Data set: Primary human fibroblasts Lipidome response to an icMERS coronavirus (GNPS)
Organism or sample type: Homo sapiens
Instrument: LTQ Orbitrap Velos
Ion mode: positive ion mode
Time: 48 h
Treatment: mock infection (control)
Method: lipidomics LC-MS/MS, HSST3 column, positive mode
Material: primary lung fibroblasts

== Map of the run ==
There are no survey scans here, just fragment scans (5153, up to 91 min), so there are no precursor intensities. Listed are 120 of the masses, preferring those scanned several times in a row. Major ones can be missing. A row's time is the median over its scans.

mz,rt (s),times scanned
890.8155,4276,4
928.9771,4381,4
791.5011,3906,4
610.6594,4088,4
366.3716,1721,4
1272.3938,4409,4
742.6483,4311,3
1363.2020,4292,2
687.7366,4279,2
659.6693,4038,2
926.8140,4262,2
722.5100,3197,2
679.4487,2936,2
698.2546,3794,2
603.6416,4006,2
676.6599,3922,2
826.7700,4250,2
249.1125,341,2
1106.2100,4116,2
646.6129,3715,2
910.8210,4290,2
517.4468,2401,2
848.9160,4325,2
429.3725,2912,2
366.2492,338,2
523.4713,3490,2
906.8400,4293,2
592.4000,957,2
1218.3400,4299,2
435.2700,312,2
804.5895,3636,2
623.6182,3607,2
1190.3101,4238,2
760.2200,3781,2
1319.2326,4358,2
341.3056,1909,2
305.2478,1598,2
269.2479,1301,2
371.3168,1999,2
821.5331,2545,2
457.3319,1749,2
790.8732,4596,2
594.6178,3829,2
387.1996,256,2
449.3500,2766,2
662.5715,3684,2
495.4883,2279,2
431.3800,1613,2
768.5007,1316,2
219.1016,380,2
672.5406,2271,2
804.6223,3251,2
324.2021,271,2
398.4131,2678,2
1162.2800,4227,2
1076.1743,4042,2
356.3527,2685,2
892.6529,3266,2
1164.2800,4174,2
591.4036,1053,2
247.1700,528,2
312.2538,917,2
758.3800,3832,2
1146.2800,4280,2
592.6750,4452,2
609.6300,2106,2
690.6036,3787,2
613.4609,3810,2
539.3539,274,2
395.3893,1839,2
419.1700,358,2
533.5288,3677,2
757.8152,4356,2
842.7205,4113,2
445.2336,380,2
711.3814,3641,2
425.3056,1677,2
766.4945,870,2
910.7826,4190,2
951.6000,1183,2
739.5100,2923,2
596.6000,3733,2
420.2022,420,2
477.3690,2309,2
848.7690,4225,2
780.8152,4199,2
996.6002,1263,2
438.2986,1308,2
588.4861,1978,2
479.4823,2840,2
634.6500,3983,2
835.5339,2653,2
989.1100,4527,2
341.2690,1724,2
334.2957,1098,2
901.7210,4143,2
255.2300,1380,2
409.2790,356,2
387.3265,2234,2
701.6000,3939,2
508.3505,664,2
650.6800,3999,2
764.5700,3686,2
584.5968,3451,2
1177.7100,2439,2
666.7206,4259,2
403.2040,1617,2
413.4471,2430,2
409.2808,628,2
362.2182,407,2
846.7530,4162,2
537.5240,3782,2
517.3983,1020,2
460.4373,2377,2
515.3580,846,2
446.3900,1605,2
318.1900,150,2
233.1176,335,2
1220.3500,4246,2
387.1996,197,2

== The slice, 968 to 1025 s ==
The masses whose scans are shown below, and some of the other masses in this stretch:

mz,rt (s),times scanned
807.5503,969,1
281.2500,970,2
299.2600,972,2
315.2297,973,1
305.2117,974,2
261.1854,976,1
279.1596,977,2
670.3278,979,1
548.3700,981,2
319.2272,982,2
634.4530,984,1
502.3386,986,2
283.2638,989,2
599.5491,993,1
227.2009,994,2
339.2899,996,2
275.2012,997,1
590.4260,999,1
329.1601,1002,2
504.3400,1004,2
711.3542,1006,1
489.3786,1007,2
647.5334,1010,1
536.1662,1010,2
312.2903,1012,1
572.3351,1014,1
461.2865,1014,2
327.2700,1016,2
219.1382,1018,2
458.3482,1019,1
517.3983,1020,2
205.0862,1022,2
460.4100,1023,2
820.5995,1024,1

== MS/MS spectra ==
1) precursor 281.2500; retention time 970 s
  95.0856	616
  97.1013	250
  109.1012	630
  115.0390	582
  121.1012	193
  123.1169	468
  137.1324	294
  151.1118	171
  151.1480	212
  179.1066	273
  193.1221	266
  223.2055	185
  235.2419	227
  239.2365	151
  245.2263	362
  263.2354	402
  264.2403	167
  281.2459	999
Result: Tentative composition C18H33O2+. (p = 0.72).
Peak assignments: 95.0856: C7H11+; 97.1013: C7H13+; 109.1012: C8H13+; 121.1012: C9H13+; 123.1169: C9H15+; 137.1324: C10H17+; 151.1118: C10H15O+; 151.1480: C11H19+; 223.2055: C15H27O+; 235.2419: C17H31+; 239.2365: C16H31O+; 245.2263: C18H29+; 263.2354: C18H31O+; 281.2459: C18H33O2+ (precursor)

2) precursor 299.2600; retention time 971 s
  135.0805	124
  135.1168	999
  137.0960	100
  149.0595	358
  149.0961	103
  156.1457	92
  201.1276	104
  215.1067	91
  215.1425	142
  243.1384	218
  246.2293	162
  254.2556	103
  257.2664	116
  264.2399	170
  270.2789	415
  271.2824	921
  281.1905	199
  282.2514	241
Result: Tentative composition C18H35O3+. This scan alone may not settle the call.

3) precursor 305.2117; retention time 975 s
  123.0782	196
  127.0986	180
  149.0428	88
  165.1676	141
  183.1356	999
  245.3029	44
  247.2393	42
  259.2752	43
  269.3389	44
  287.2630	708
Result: Ion formula C19H29O3+; adduct and structure open. This scan alone may not settle the call. Some main peaks are unassigned, so the spectrum may be mixed.

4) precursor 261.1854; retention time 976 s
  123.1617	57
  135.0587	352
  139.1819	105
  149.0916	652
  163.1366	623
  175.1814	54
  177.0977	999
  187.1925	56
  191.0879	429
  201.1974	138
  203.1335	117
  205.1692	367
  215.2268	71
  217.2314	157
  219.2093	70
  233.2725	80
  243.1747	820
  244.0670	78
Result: Tentative composition C17H25O2+. This scan alone may not settle the call. Some main peaks are unassigned, so the spectrum may be mixed.

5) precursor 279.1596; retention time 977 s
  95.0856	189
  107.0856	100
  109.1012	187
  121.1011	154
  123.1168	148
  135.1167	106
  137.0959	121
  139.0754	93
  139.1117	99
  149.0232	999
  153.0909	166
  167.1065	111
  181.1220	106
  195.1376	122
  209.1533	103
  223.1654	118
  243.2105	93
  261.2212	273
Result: Ion C16H23O4+, likely [M+H]+ of C16H22O4; structure open. (p = 0.95). Class: Benzene and substituted derivatives.
Possible structures for C16H22O4 [M+H]+ (probability): Dibutyl phthalate, CCCCOC(=O)c1ccccc1C(=O)OCCCC, p=20%; Diisobutyl phthalate, CC(C)COC(=O)c1ccccc1C(=O)OCC(C)C, p=11%; MEHP, CCCCC(CC)COC(=O)c1ccccc1C(=O)O, p=6%; Octyl hydrogen phthalate, CCCCCCCCOC(=O)c1ccccc1C(=O)O, p=4%; not listed, p=59%
Peak assignments: 95.0856: C7H11+; 107.0856: C8H11+; 109.1012: C8H13+; 121.1011: C9H13+; 123.1168: C9H15+; 135.1167: C10H15+; 137.0959: C9H13O+; 139.0754: C8H11O2+; 139.1117: C9H15O+; 149.0232: C8H5O3+; 153.0909: C9H13O2+; 167.1065: C10H15O2+; 181.1220: C11H17O2+; 195.1376: C12H19O2+; 209.1533: C13H21O2+

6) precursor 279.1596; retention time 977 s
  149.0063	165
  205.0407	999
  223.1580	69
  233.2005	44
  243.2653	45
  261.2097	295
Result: Ion formula C16H23O4+; adduct and structure open. This scan alone may not settle the call. Some main peaks are unassigned, so the spectrum may be mixed.

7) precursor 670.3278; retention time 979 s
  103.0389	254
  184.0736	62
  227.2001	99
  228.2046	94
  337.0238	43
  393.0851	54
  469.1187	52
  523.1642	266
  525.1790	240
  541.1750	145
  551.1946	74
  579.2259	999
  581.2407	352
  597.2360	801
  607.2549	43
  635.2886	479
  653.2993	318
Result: Neutral losses: NH3 to 653.2993, H2O + NH3 to 635.2886. Small ions: 103.0389 C4H7O3+.

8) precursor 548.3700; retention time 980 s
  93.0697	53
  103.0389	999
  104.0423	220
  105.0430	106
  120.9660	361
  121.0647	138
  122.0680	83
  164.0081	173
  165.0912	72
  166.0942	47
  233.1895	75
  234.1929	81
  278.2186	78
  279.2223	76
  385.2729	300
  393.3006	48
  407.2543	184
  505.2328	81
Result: Tentative composition C28H55NO7P+. The call may need more than this one scan. (p = 0.72).
Peak assignments: 93.0697: C7H9+; 103.0389: C4H7O3+; 121.0647: C8H9O+; 165.0912: C10H13O2+; 233.1895: C16H25O+; 393.3006: C24H41O4+; 407.2543: C20H40O6P+

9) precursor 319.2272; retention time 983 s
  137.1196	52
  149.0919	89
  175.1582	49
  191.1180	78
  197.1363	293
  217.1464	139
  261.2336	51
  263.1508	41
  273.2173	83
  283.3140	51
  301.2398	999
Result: Tentative composition C20H31O3+. Some main peaks are unassigned, so the spectrum may be mixed.

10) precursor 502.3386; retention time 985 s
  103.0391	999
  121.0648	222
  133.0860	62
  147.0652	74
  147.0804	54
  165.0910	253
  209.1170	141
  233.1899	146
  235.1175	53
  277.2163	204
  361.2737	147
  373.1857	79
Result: Tentatively CC(C)(C)CC(C)(C)c1ccc(OCCOCCOCCOCCOCCOCC(=O)O)cc1 or a related isomer (C26H44O8, [M+NH4]+). (p = 0.53). Class: Benzene and substituted derivatives.
Possible structures for C26H44O8 [M+NH4]+ (probability): CC(C)(C)CC(C)(C)c1ccc(OCCOCCOCCOCCOCCOCC(=O)O)cc1, p=39%; CCCCCC(C)(C)c1ccc(OCCOCCOCCOCCOCCOCC(=O)O)cc1, p=5%; CCCCCCCCc1ccc(OCCOCCOCCOCCOCCOCC(=O)O)cc1, p=4%; not listed, p=52%
Peak assignments: 103.0391: C4H7O3+; 121.0648: C8H9O+; 133.0860: C6H13O3+; 147.0652: C6H11O4+; 147.0804: C10H11O+; 165.0910: C10H13O2+; 209.1170: C12H17O3+; 233.1899: C16H25O+; 235.1175: C10H19O6+; 277.2163: C18H29O2+; 361.2737: C23H37O3+; 373.1857: C18H29O8+

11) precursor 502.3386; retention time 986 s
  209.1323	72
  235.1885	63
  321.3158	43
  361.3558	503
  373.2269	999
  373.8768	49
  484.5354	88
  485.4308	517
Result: Ion formula C26H48NO8+; adduct and structure open. This scan alone may not settle the call. Some main peaks are unassigned, so the spectrum may be mixed.

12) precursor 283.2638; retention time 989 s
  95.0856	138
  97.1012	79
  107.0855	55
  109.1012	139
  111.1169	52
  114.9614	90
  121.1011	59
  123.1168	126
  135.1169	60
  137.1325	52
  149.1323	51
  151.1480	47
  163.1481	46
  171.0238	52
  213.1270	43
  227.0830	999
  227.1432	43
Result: Ion C18H35O2+, likely [M+H]+ of C18H34O2; structure open.

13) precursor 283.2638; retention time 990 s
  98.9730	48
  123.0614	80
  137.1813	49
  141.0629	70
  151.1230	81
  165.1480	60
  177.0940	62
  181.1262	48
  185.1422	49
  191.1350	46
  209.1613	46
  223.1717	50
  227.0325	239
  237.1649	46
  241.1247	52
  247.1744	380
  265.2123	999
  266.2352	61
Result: Tentative composition C18H35O2+. This scan alone may not settle the call. Some main peaks are unassigned, so the spectrum may be mixed.

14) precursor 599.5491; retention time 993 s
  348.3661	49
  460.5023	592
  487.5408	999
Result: Ion formula C35H67N8+; adduct and structure open. This scan alone may not settle the call.

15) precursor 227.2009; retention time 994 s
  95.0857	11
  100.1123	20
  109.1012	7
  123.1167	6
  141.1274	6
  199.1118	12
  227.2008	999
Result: Tentative composition C14H27O2+.

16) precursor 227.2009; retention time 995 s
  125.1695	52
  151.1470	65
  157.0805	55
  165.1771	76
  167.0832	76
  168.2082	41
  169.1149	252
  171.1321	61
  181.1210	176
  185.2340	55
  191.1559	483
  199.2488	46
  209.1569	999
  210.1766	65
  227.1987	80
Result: Tentative composition C14H27O2+. The call may need more than this one scan. Some main peaks are unassigned, so the spectrum may be mixed.

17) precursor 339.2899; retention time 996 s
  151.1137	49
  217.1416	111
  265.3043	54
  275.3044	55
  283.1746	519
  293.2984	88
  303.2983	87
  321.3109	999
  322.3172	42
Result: Ion formula C21H39O3+; adduct and structure open. This scan alone may not settle the call. Some main peaks are unassigned, so the spectrum may be mixed.

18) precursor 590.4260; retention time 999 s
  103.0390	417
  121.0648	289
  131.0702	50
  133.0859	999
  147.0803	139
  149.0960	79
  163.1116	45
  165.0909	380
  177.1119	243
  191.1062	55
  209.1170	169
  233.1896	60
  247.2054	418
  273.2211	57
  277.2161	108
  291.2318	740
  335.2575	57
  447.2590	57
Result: Tentatively CCCCCCCCCc1ccc(OCCOCCOCCOCCOCCOCCOCCOCCO)cc1 or a related isomer (C31H56O9, [M+NH4]+). (p = 0.52).
Possible structures for C31H56O9 [M+NH4]+ (probability): CCCCCCCCCc1ccc(OCCOCCOCCOCCOCCOCCOCCOCCO)cc1, p=17%; CCCCCCC(C)(C)c1ccc(OCCOCCOCCOCCOCCOCCOCCOCCO)cc1, p=11%; not listed, p=72%
Peak assignments: 103.0390: C4H7O3+; 121.0648: C8H9O+; 131.0702: C6H11O3+; 147.0803: C10H11O+; 149.0960: C10H13O+; 163.1116: C11H15O+; 165.0909: C10H13O2+; 191.1062: C12H15O2+; 209.1170: C12H17O3+; 233.1896: C16H25O+; 247.2054: C17H27O+; 273.2211: C19H29O+; 277.2161: C18H29O2+; 291.2318: C19H31O2+; 447.2590: C22H39O9+

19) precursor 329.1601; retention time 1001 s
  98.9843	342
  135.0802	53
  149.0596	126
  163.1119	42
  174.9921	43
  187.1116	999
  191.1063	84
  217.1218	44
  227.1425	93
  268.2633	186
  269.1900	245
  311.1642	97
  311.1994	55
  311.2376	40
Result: Tentative composition C16H25O7+. The call may need more than this one scan. (p = 0.65).
Peak assignments: 135.0802: C9H11O+; 149.0596: C9H9O2+; 163.1119: C11H15O+; 187.1116: C13H15O+; 191.1063: C12H15O2+; 217.1218: C14H17O2+

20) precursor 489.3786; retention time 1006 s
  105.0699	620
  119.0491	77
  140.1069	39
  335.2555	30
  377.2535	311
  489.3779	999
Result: Small ions: 105.0699 C8H9+. Formula candidates: C28H49N4O3+, score 0.10.

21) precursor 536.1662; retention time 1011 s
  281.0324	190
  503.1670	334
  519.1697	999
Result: Reads as siloxane background ion. This scan alone may not settle the call. (p = 0.93)

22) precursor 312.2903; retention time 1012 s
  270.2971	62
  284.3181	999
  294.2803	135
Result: Ion formula C19H38NO2+; adduct and structure open. This scan alone may not settle the call. Some main peaks are unassigned, so the spectrum may be mixed.

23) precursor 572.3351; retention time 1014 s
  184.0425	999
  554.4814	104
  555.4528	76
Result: Formula candidates: C29H51NO8P+, score 0.09.

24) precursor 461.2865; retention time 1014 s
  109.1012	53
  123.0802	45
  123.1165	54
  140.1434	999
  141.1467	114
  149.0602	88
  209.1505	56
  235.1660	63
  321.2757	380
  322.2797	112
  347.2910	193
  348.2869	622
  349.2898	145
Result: Small ions: 140.1434 C9H18N+, 123.1165 C9H15+, 109.1012 C8H13+.

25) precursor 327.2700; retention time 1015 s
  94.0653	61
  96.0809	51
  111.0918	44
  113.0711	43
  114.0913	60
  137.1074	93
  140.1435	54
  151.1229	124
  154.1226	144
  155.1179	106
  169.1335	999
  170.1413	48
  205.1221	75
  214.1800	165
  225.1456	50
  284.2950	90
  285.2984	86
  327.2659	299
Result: Small ions: 96.0809 C6H10N+, 94.0653 C6H8N+.

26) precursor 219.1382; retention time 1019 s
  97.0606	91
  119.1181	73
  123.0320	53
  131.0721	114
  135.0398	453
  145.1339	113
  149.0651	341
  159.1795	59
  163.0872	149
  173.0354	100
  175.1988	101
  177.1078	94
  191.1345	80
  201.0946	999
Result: Tentative composition C14H19O2+. This scan alone may not settle the call. Some main peaks are unassigned, so the spectrum may be mixed.

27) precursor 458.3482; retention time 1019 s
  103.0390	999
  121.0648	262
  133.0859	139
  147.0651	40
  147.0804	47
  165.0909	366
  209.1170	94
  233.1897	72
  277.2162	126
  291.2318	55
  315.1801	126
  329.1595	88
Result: Tentatively CCCCCCC(C)(C)c1ccc(OCCOCCOCCOCCOCCO)cc1 or a related isomer (C25H44O6, [M+NH4]+). (p = 0.51). Class: Benzene and substituted derivatives.
Possible structures for C25H44O6 [M+NH4]+ (probability): CCCCCCC(C)(C)c1ccc(OCCOCCOCCOCCOCCO)cc1, p=26%; CCCCCCCCCc1ccc(OCCOCCOCCOCCOCCO)cc1, p=16%; not listed, p=58%
Peak assignments: 103.0390: C4H7O3+; 121.0648: C8H9O+; 147.0651: C6H11O4+; 147.0804: C10H11O+; 165.0909: C10H13O2+; 209.1170: C12H17O3+; 233.1897: C16H25O+; 315.1801: C16H27O6+

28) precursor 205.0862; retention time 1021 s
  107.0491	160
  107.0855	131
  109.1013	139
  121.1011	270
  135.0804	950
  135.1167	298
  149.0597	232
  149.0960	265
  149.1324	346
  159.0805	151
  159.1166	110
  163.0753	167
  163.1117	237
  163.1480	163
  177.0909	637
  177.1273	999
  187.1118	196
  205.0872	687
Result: Tentative composition C12H13O3+. (p = 0.62).
Possible structures for C12H14O4 [M+H-H2O]+ (probability): 4-(4-ethoxyphenyl)-4-oxobutanoic acid, CCOc1ccc(C(=O)CCC(=O)O)cc1, p=17%; not listed, p=83%
Peak assignments: 107.0491: C7H7O+; 107.0855: C8H11+; 121.1011: C9H13+; 135.0804: C9H11O+; 149.0597: C9H9O2+; 149.0960: C10H13O+; 159.0805: C11H11O+; 163.0753: C10H11O2+; 177.0909: C11H13O2+; 205.0872: C12H13O3+ (precursor)

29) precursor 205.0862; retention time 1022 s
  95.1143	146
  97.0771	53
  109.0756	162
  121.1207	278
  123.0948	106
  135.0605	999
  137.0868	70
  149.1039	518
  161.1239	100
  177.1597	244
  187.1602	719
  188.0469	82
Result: Ion formula C12H13O3+; adduct and structure open. This scan alone may not settle the call. Some main peaks are unassigned, so the spectrum may be mixed.

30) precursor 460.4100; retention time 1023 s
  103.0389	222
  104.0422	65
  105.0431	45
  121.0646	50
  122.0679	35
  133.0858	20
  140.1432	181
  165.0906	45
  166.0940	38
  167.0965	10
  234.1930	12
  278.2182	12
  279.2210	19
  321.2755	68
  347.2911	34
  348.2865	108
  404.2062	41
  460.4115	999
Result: Small ions: 140.1432 C9H18N+, 103.0389 C4H7O3+.

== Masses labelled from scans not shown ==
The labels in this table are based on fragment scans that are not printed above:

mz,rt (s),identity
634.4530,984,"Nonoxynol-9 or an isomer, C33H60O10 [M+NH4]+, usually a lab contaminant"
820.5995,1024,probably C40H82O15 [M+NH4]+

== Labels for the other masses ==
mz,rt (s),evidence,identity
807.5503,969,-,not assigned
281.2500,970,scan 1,tentatively C18H33O2+
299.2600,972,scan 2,tentatively C18H35O3+
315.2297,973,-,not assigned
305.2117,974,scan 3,probably C19H29O3+ (the spectrum may be mixed)
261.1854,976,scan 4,tentatively C17H25O2+ (the spectrum may be mixed)
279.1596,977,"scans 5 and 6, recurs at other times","probably C16H22O4 [M+H]+ (perhaps background, or a peak's tail)"
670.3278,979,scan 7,not assigned
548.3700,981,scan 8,tentatively C28H55NO7P+
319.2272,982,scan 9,tentatively C20H31O3+ (the spectrum may be mixed)
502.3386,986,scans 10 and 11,"tentatively CC(C)(C)CC(C)(C)c1ccc(OCCOCCOCCOCCOCCOCC(=O)O)cc1 or an isomer, C26H44O8 [M+NH4]+, usually a lab contaminant"
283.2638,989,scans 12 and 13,probably C18H34O2 [M+H]+
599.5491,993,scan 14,probably C35H67N8+
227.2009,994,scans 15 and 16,tentatively C14H27O2+
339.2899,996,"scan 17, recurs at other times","probably C21H39O3+ (the spectrum may be mixed) (perhaps background, or a peak's tail)"
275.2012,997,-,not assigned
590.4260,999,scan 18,"tentatively CCCCCCCCCc1ccc(OCCOCCOCCOCCOCCOCCOCCOCCO)cc1 or an isomer, C31H56O9 [M+NH4]+, usually a lab contaminant"
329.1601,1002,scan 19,tentatively C16H25O7+
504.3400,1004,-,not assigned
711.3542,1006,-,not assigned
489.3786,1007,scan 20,not assigned
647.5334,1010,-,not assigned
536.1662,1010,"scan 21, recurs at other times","probably a siloxane background ion (perhaps background, or a peak's tail)"
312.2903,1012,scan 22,probably C19H38NO2+ (the spectrum may be mixed)
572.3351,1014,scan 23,not assigned
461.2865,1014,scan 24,not assigned
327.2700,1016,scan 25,not assigned
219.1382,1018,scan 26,tentatively C14H19O2+ (the spectrum may be mixed)
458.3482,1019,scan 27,"tentatively CCCCCCC(C)(C)c1ccc(OCCOCCOCCOCCOCCO)cc1 or an isomer, C25H44O6 [M+NH4]+, usually a lab contaminant"
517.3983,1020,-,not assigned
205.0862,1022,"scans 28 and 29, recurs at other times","tentatively C12H13O3+ (perhaps background, or a peak's tail)"
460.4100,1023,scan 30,not assigned